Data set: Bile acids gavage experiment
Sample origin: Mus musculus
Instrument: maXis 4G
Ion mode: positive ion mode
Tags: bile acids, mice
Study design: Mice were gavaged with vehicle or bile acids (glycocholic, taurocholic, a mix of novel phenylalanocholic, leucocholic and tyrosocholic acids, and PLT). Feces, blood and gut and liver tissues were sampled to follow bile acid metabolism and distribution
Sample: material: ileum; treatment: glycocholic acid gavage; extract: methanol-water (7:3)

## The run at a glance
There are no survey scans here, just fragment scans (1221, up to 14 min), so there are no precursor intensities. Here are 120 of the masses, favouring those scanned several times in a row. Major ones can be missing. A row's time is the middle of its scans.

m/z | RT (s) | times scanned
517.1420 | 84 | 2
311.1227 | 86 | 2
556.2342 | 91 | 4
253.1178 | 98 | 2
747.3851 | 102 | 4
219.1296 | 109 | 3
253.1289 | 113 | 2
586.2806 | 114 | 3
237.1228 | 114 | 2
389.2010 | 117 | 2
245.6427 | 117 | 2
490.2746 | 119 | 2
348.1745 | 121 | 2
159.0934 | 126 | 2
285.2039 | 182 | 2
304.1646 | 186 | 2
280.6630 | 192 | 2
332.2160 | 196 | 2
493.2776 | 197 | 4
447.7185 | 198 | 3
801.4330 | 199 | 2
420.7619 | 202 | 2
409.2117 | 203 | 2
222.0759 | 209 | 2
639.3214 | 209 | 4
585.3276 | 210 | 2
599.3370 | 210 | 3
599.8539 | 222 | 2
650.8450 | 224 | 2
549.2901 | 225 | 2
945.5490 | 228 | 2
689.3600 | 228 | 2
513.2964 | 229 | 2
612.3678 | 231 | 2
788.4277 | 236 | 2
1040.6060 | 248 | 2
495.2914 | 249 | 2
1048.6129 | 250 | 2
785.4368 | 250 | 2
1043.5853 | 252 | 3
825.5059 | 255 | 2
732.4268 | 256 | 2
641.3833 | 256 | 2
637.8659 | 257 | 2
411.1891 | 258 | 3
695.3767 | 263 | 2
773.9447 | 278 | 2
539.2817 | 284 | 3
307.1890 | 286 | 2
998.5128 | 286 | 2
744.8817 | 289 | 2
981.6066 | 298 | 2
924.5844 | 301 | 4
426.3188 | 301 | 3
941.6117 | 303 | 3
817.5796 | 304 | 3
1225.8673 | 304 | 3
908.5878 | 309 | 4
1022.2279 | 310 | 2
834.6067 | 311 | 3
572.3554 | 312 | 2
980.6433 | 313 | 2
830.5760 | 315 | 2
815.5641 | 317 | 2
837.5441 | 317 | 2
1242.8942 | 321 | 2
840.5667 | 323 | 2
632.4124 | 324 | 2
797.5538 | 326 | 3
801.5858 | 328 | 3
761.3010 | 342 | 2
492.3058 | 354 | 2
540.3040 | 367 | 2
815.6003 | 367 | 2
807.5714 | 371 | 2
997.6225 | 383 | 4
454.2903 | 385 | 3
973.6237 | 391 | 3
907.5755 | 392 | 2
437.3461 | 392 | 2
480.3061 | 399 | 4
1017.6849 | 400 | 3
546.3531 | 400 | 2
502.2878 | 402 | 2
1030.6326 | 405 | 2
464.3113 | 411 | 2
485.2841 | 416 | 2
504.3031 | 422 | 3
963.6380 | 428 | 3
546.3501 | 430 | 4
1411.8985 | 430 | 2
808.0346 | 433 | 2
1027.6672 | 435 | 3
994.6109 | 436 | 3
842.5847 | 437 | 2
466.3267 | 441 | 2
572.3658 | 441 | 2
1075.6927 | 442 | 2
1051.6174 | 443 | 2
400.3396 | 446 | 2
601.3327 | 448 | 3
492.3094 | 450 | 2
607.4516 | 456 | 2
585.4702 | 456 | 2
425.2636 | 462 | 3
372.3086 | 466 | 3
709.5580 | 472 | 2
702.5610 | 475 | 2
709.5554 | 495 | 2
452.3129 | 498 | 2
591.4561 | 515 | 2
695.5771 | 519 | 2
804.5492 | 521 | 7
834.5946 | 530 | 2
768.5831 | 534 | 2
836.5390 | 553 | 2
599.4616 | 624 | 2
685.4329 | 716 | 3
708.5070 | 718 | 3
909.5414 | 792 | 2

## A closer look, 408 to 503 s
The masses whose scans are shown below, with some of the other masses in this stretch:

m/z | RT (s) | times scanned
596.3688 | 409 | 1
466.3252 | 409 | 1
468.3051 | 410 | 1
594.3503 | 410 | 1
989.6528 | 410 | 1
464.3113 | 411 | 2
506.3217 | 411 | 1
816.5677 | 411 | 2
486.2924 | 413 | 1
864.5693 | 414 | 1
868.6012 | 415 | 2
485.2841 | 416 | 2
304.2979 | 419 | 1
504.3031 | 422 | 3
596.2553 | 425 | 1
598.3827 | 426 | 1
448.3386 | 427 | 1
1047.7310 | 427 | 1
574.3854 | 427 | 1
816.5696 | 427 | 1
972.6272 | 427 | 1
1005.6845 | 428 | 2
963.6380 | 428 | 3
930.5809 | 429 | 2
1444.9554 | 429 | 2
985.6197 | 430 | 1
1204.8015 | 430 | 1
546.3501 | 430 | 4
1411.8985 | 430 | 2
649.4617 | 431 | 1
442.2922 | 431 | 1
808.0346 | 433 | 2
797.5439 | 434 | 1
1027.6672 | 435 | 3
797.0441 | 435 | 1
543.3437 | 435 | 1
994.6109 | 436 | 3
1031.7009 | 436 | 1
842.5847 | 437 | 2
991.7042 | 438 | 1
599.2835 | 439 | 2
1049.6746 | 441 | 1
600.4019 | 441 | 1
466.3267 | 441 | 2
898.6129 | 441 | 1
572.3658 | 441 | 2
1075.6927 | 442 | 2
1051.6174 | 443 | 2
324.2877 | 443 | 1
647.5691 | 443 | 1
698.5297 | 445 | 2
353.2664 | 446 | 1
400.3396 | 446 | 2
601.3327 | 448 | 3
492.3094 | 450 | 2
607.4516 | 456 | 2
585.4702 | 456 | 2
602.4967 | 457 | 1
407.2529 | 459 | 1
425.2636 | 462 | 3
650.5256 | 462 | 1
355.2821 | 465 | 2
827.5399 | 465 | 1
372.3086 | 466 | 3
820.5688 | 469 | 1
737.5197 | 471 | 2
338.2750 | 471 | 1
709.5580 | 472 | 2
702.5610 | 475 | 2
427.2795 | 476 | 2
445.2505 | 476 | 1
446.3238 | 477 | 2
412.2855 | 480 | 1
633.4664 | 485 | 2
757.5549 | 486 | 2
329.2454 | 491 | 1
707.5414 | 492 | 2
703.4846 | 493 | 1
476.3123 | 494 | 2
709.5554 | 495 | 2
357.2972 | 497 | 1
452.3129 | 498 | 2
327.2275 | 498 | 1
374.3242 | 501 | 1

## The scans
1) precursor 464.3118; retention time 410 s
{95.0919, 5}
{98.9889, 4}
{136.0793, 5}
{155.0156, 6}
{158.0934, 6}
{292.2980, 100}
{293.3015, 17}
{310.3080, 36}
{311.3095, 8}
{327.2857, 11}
Ion formula C23H47NO6P+; adduct and structure open. A better scan would help confirm this.

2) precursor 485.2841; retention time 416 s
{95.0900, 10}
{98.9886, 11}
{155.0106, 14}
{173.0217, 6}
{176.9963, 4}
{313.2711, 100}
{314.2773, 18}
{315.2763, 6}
Ion formula C22H46O9P+; adduct and structure open. A better scan would help confirm this.

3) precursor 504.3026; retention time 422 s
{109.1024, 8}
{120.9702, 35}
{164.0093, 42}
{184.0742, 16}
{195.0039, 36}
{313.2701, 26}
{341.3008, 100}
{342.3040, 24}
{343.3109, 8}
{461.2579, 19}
Ion formula C23H48NNaO7P+; adduct and structure open.

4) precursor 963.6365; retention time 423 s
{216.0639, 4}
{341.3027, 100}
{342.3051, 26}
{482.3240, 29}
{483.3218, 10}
Ion formula probably C46H97N2O14P2+.

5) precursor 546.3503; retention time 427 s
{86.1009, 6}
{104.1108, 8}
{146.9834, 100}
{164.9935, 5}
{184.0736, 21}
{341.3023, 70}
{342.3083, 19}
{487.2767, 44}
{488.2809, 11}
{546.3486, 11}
Ion formula C26H54NNaO7P+; adduct and structure open. A better scan would help confirm this.

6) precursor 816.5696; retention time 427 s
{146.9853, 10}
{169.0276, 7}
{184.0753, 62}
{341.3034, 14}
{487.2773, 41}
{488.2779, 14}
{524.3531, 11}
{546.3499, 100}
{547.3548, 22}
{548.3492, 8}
Ion formula probably C44H83NO10P+. A better scan would help confirm this.

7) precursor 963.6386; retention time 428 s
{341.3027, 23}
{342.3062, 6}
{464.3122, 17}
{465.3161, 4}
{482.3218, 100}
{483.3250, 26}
Ion formula C46H97N2O14P2+; adduct and structure open.
Peak assignments:
- 464.3122: C23H47NO6P+

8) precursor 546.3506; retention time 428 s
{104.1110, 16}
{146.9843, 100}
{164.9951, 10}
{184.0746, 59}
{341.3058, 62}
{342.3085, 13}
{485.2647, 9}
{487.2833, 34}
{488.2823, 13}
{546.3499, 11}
Ion C26H54NNaO7P+, likely [M+Na]+ of C26H54NO7P; structure open. Class: Glycerophospholipids. A better scan would help confirm this.
Peak assignments:
- 546.3499: C26H54NNaO7P+ (precursor)
- 341.3058: C21H41O3+
- 146.9843: C4H4O4P+

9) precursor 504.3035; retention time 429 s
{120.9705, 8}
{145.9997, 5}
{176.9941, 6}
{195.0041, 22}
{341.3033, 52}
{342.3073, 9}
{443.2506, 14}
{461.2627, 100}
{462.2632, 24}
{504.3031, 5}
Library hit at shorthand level: LPE 18:0 | C23H48NO7P | [M+Na]+. The spectrum gives chain length, not branching or attachment site.
Peak assignments:
- 504.3031: C23H48NNaO7P+ (precursor)
- 461.2627: C21H43NaO7P+ (C2H5N lost)
- 195.0041: C3H9NaO6P+
- 145.9997: C4H5NO3P+

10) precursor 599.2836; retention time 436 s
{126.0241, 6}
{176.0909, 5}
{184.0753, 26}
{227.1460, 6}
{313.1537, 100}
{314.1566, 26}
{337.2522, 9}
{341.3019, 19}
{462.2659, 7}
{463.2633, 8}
Ion formula probably C34H39N4O6+.
Chance of each structure for C34H38N4O6 [M+H]+:
- C=CC1=C(C)C(=O)NC1=Cc1[nH]c(C(C)c2[nH]c(C=C3NC(=O)C(C)=C3C=C)c(C)c2CCC(=O)O)c(CCC(=O)O)c1C, p=10%
- COc1cc(-c2ccc(N(C)CCN(C)c3ccc(-c4cc(OC)c(C(C)=O)c(OC)c4)nc3)cn2)cc(OC)c1C(C)=O, p=5%
- C=CC1=C(C)C(=O)NC1=CC1=NC(C(C)c2[nH]c(C=C3NC(=O)C(C)=C3C=C)c(C)c2CCC(=O)O)C(CCC(=O)O)=C1C, p=4%
- not listed, p=81%
Peak assignments:
- 462.2659: C29H36NO4+
- 337.2522: C24H33O+
- 313.1537: C18H21N2O3+
- 184.0753: C12H10NO+

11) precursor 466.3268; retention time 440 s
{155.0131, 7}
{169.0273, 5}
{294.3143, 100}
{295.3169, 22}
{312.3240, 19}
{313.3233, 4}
Ion formula C23H49NO6P+; adduct and structure open. A better scan would help confirm this.

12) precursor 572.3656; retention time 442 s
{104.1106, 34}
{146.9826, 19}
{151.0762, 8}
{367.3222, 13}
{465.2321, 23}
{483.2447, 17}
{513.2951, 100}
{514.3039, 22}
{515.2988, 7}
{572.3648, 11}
Ion C28H56NNaO7P+, likely [M+Na]+ of C28H56NO7P; structure open.
Peak assignments:
- 572.3648: C28H56NNaO7P+ (precursor)
- 513.2951: C25H47NaO7P+ (C3H9N lost)
- 367.3222: C23H43O3+
- 151.0762: C9H11O2+
- 146.9826: C2H5NaO4P+

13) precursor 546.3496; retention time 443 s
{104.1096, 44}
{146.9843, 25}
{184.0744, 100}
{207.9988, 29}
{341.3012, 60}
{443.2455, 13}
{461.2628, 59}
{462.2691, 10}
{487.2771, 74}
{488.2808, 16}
Ion formula C26H54NNaO7P+; adduct and structure open. A better scan would help confirm this.

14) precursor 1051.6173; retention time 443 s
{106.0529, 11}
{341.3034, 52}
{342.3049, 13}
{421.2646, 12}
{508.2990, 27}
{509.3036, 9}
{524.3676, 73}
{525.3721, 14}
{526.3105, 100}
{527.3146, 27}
Ion formula probably C48H97N2O18P2+. Much of the strong signal is not assigned to this ion.

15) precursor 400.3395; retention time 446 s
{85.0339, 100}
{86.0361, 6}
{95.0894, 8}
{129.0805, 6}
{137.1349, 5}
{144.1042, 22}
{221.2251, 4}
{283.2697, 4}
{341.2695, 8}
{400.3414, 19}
Ion formula C23H46NO4+; adduct and structure open. A better scan would help confirm this. Much of the strong signal is not assigned to this ion.

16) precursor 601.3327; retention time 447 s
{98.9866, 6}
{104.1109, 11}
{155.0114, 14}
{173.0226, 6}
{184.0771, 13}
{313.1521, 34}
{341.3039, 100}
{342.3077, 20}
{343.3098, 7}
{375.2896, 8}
Ion formula probably C27H54O12P+.

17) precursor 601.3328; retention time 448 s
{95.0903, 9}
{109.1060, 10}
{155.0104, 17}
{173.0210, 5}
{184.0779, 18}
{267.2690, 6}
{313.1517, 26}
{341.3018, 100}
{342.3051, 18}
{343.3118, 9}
Ion formula probably C27H54O12P+. A better scan would help confirm this.

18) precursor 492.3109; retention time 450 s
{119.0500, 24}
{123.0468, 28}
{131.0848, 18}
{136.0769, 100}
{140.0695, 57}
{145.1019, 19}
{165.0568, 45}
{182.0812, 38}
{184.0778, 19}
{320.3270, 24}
Ion formula probably C31H42NO4+. A better scan would help confirm this.
Peak assignments:
- 182.0812: C9H12NO3+
- 165.0568: C12H7N+•
- 145.1019: C11H13+
- 136.0769: C8H10NO+
- 131.0848: C10H11+
- 119.0500: C8H7O+

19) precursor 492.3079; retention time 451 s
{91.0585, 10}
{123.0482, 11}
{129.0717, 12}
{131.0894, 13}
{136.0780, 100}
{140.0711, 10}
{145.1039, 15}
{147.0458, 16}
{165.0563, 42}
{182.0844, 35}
Ion formula C31H42NO4+; adduct and structure open. A better scan would help confirm this. Much of the strong signal is not assigned to this ion.

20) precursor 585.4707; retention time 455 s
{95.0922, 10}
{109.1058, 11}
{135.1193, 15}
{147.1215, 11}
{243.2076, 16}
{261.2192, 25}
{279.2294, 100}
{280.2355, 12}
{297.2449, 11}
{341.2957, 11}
Ion formula probably C34H65O7+. A better scan would help confirm this.

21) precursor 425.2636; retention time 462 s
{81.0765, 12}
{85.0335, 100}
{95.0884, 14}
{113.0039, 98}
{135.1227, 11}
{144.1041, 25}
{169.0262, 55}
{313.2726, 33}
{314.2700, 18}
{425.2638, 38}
Ion formula probably C20H42O7P+. A better scan would help confirm this. Much of the strong signal is not assigned to this ion.

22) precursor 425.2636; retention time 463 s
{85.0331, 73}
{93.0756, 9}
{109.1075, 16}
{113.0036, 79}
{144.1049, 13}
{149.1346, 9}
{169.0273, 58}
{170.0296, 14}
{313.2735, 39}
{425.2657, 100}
Ion formula probably C20H42O7P+. A better scan would help confirm this.

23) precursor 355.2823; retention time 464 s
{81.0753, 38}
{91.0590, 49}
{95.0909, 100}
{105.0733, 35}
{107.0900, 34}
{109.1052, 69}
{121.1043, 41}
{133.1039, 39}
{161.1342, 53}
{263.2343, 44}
Ion formula C21H39O4+; adduct and structure open. A better scan would help confirm this. Much of the strong signal is not assigned to this ion.

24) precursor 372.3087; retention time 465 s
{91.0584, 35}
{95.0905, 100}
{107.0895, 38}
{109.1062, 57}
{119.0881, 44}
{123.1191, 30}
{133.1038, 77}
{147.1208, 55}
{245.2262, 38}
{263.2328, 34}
Ion formula C21H42NO4+; adduct and structure open. A better scan would help confirm this. Much of the strong signal is not assigned to this ion.

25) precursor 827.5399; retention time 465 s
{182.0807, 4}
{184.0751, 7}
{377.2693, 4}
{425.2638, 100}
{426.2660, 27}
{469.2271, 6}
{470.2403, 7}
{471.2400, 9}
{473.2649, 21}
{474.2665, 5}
Ion formula C50H76NaO8+; adduct and structure open.

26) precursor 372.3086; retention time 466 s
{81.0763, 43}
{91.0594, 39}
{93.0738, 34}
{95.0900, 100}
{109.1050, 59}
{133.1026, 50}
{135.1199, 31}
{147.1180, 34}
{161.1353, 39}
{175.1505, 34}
Ion formula C21H42NO4+; adduct and structure open. A better scan would help confirm this. Much of the strong signal is not assigned to this ion.

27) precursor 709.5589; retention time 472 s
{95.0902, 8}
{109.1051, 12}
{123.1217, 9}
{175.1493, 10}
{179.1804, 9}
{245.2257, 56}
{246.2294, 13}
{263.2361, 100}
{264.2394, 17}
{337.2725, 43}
Ion formula probably C42H77O8+. A better scan would help confirm this.

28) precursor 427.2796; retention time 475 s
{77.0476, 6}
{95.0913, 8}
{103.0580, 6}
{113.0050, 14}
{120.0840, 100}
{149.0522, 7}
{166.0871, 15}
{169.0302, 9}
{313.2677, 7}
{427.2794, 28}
Ion formula C25H40NaO4+; adduct and structure open. Another ion of the same compound would help confirm this. Much of the strong signal is not assigned to this ion.

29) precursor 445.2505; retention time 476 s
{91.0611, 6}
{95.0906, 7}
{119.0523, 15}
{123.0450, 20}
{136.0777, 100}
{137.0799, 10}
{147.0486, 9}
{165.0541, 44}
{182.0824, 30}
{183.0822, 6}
Low-mass fragments fit 123.0450 C7H7O2+.

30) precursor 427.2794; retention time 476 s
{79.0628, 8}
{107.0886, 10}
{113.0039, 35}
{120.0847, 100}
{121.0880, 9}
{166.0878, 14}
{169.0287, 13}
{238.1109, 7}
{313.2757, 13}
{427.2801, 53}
Ion formula C25H40NaO4+; adduct and structure open. Another ion of the same compound would help confirm this. Much of the strong signal is not assigned to this ion.

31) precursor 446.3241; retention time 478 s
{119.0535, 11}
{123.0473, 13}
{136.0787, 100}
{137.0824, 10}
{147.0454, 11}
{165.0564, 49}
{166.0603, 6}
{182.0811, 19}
Ion formula C27H44NO4+; adduct and structure open. A better scan would help confirm this. Much of the strong signal is not assigned to this ion.

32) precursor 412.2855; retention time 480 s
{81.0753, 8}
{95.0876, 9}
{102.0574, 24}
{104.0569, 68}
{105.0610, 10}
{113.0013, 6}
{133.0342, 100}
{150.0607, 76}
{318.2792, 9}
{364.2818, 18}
Ion formula C23H42NO3S+; adduct and structure open. Much of the strong signal is not assigned to this ion.

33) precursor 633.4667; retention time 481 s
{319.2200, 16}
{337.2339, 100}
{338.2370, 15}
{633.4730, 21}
Ion formula probably C36H66NaO7+. A better scan would help confirm this.
Peak assignments:
- 633.4730: C36H66NaO7+ (precursor)
- 337.2339: C18H34NaO4+

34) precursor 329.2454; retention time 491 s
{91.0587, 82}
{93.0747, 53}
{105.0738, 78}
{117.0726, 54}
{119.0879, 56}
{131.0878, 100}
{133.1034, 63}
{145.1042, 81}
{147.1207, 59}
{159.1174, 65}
Ion formula C22H33O2+; adduct and structure open. A better scan would help confirm this. Much of the strong signal is not assigned to this ion.

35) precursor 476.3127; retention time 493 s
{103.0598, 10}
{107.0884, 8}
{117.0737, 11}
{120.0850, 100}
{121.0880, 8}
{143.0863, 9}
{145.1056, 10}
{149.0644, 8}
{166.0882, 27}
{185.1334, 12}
Ion formula C31H42NO3+; adduct and structure open. A better scan would help confirm this. Much of the strong signal is not assigned to this ion.

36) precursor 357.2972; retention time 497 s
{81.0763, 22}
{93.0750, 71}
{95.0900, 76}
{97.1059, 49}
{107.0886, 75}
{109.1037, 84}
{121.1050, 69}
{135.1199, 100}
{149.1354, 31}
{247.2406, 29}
Ion formula C21H41O4+; adduct and structure open. Much of the strong signal is not assigned to this ion.

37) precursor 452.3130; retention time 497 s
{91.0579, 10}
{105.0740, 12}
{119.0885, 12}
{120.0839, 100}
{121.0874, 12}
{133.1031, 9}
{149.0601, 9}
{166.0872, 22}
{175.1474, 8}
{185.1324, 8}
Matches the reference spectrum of FA 20:4 amide of phenylalanine: C29H41NO3, ion [M+H]+. The chain is known only by its carbons and double bonds.
Peak assignments:
- 185.1324: C14H17+
- 175.1474: C13H19+
- 166.0872: C9H12NO2+
- 149.0601: C9H9O2+

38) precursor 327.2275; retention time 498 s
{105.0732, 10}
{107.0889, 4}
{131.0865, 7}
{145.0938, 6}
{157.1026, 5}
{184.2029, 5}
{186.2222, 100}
Ion formula probably C20H32NaO2+. A better scan would help confirm this.

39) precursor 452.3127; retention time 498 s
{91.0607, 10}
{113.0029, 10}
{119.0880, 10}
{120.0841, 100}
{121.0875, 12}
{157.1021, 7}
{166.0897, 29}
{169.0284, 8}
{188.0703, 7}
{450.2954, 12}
Ion formula C29H42NO3+; adduct and structure open. A better scan would help confirm this. Much of the strong signal is not assigned to this ion.

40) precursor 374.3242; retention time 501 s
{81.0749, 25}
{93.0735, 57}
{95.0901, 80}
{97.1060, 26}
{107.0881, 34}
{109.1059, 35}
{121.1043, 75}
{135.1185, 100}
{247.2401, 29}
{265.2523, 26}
Ion formula C21H44NO4+; adduct and structure open. Much of the strong signal is not assigned to this ion.

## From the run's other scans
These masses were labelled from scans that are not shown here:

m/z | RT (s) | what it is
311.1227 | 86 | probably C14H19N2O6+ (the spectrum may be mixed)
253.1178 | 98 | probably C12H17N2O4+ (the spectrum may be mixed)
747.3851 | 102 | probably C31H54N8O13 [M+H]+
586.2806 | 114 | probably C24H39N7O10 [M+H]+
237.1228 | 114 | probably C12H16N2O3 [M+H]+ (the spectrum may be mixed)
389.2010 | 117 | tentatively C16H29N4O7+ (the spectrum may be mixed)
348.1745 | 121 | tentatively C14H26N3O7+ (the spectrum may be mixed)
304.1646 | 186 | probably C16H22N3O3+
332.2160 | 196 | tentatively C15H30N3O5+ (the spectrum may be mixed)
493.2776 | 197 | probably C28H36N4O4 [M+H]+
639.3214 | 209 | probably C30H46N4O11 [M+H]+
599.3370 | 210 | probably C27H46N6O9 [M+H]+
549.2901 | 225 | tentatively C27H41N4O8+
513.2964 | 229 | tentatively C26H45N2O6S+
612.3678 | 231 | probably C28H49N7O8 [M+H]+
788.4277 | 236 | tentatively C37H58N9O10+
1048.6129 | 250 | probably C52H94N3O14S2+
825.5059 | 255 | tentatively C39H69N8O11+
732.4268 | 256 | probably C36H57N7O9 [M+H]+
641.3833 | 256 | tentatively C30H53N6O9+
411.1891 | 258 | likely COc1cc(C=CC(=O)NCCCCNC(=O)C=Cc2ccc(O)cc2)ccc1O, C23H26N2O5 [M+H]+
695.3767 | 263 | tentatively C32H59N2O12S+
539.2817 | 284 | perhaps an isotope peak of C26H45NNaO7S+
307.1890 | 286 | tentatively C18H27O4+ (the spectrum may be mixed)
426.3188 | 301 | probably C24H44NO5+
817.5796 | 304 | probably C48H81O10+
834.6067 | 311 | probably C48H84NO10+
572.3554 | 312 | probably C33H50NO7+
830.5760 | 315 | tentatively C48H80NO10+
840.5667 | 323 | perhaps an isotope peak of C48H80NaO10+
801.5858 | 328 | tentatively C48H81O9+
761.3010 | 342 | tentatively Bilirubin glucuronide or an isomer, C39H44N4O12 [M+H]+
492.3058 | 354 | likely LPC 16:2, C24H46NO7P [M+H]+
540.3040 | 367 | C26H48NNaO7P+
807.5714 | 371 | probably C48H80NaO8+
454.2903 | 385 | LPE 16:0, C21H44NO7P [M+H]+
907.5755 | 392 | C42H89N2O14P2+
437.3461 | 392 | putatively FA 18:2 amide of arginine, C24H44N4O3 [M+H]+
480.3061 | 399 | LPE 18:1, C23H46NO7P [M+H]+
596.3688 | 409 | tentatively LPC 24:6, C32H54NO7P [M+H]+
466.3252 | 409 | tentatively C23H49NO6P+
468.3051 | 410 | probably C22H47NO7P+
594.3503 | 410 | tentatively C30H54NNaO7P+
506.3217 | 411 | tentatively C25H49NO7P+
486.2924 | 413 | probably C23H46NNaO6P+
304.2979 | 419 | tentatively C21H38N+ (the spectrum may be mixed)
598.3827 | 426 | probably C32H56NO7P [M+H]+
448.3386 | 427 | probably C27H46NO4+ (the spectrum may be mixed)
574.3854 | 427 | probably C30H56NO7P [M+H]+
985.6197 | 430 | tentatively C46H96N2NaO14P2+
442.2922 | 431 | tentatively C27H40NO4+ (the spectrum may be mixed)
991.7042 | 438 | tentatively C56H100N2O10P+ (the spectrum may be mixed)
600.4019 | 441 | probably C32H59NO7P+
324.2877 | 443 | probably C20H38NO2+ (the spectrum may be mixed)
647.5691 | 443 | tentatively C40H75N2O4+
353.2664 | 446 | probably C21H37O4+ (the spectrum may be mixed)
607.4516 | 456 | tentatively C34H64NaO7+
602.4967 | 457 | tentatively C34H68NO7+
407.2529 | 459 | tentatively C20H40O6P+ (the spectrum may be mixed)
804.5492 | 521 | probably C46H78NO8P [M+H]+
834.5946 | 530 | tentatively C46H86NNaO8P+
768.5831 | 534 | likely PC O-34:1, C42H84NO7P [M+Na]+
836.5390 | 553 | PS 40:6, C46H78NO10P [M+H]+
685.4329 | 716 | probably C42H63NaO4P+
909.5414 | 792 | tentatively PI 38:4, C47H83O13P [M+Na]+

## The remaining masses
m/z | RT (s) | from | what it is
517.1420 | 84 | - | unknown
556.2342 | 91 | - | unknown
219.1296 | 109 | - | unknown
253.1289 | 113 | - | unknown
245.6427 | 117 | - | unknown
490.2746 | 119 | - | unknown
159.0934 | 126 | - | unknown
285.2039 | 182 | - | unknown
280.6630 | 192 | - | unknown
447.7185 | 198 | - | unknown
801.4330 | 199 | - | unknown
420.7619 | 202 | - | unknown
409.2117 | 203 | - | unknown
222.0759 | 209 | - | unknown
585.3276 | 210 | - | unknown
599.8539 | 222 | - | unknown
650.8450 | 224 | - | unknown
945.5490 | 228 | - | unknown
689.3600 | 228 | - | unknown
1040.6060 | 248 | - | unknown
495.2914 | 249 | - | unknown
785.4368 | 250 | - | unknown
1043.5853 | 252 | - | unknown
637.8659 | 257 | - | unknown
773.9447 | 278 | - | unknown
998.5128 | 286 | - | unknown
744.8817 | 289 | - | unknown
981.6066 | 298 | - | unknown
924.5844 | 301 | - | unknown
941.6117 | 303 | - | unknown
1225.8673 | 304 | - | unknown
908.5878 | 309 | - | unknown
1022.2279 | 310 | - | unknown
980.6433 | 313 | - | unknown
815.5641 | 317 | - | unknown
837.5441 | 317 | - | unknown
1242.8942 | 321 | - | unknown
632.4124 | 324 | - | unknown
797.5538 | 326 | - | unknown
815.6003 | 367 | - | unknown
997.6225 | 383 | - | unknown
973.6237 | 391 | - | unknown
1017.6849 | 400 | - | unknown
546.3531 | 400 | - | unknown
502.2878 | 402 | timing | probably [M+Na]+ of the molecule that gives 480.3061 (LPE 18:1)
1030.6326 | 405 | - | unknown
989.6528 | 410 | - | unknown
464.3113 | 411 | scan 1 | probably C23H47NO6P+
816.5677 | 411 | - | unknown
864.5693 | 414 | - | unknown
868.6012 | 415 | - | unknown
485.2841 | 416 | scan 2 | probably C22H46O9P+
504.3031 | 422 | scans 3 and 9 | putatively LPE 18:0, C23H48NO7P [M+Na]+
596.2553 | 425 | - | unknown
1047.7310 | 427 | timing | probably [2M+H]+ of the molecule that gives 546.3501 (C26H54NO7P)
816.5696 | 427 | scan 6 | tentatively C44H83NO10P+
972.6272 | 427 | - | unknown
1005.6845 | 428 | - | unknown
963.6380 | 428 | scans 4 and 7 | tentatively C46H97N2O14P2+
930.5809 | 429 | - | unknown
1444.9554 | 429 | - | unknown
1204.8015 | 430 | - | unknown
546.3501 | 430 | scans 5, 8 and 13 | probably C26H54NO7P [M+Na]+
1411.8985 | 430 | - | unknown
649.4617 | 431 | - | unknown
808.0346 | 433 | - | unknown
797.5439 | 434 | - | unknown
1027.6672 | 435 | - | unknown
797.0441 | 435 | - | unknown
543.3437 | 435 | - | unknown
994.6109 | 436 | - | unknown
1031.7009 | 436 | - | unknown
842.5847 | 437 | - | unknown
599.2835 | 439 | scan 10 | tentatively C34H39N4O6+
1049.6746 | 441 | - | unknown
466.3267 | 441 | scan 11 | probably C23H49NO6P+
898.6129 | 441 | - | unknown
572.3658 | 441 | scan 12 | probably C28H56NO7P [M+Na]+
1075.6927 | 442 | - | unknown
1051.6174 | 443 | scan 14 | tentatively C48H97N2O18P2+ (the spectrum may be mixed)
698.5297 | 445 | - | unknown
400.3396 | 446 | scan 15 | probably C23H46NO4+ (the spectrum may be mixed)
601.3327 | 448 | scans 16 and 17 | tentatively C27H54O12P+
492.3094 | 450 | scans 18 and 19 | tentatively C31H42NO4+
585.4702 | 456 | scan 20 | tentatively C34H65O7+
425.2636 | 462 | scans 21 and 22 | tentatively C20H42O7P+ (the spectrum may be mixed)
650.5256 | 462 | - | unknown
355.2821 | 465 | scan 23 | probably C21H39O4+ (the spectrum may be mixed)
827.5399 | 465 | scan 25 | probably C50H76NaO8+
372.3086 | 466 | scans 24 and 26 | probably C21H42NO4+ (the spectrum may be mixed)
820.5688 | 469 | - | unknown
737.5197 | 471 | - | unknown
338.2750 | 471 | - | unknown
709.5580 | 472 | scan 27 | tentatively C42H77O8+
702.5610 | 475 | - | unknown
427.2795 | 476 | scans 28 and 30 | probably C25H40NaO4+ (the spectrum may be mixed)
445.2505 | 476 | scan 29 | unknown
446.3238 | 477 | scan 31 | probably C27H44NO4+ (the spectrum may be mixed)
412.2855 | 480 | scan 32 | probably C23H42NO3S+ (the spectrum may be mixed)
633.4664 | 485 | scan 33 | tentatively C36H66NaO7+
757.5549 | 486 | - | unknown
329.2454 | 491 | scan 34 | probably C22H33O2+ (the spectrum may be mixed)
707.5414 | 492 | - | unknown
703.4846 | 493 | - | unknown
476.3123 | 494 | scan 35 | probably C31H42NO3+ (the spectrum may be mixed)
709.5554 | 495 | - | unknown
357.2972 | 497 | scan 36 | probably C21H41O4+ (the spectrum may be mixed)
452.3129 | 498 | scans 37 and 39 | putatively FA 20:4 amide of phenylalanine, C29H41NO3 [M+H]+
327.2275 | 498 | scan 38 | tentatively C20H32NaO2+
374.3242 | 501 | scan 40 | probably C21H44NO4+ (the spectrum may be mixed)
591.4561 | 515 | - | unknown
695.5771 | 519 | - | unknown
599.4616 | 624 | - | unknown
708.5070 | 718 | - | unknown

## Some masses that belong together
- At 399 s, 2 masses probably come from one molecule, LPE 18:1 (C23H46NO7P): 480.3061 [M+H]+ and 502.2878 [M+Na]+.
- At 430 s, 2 masses probably come from one molecule, C26H54NO7P: 546.3501 [M+Na]+ and 1047.7310 [2M+H]+.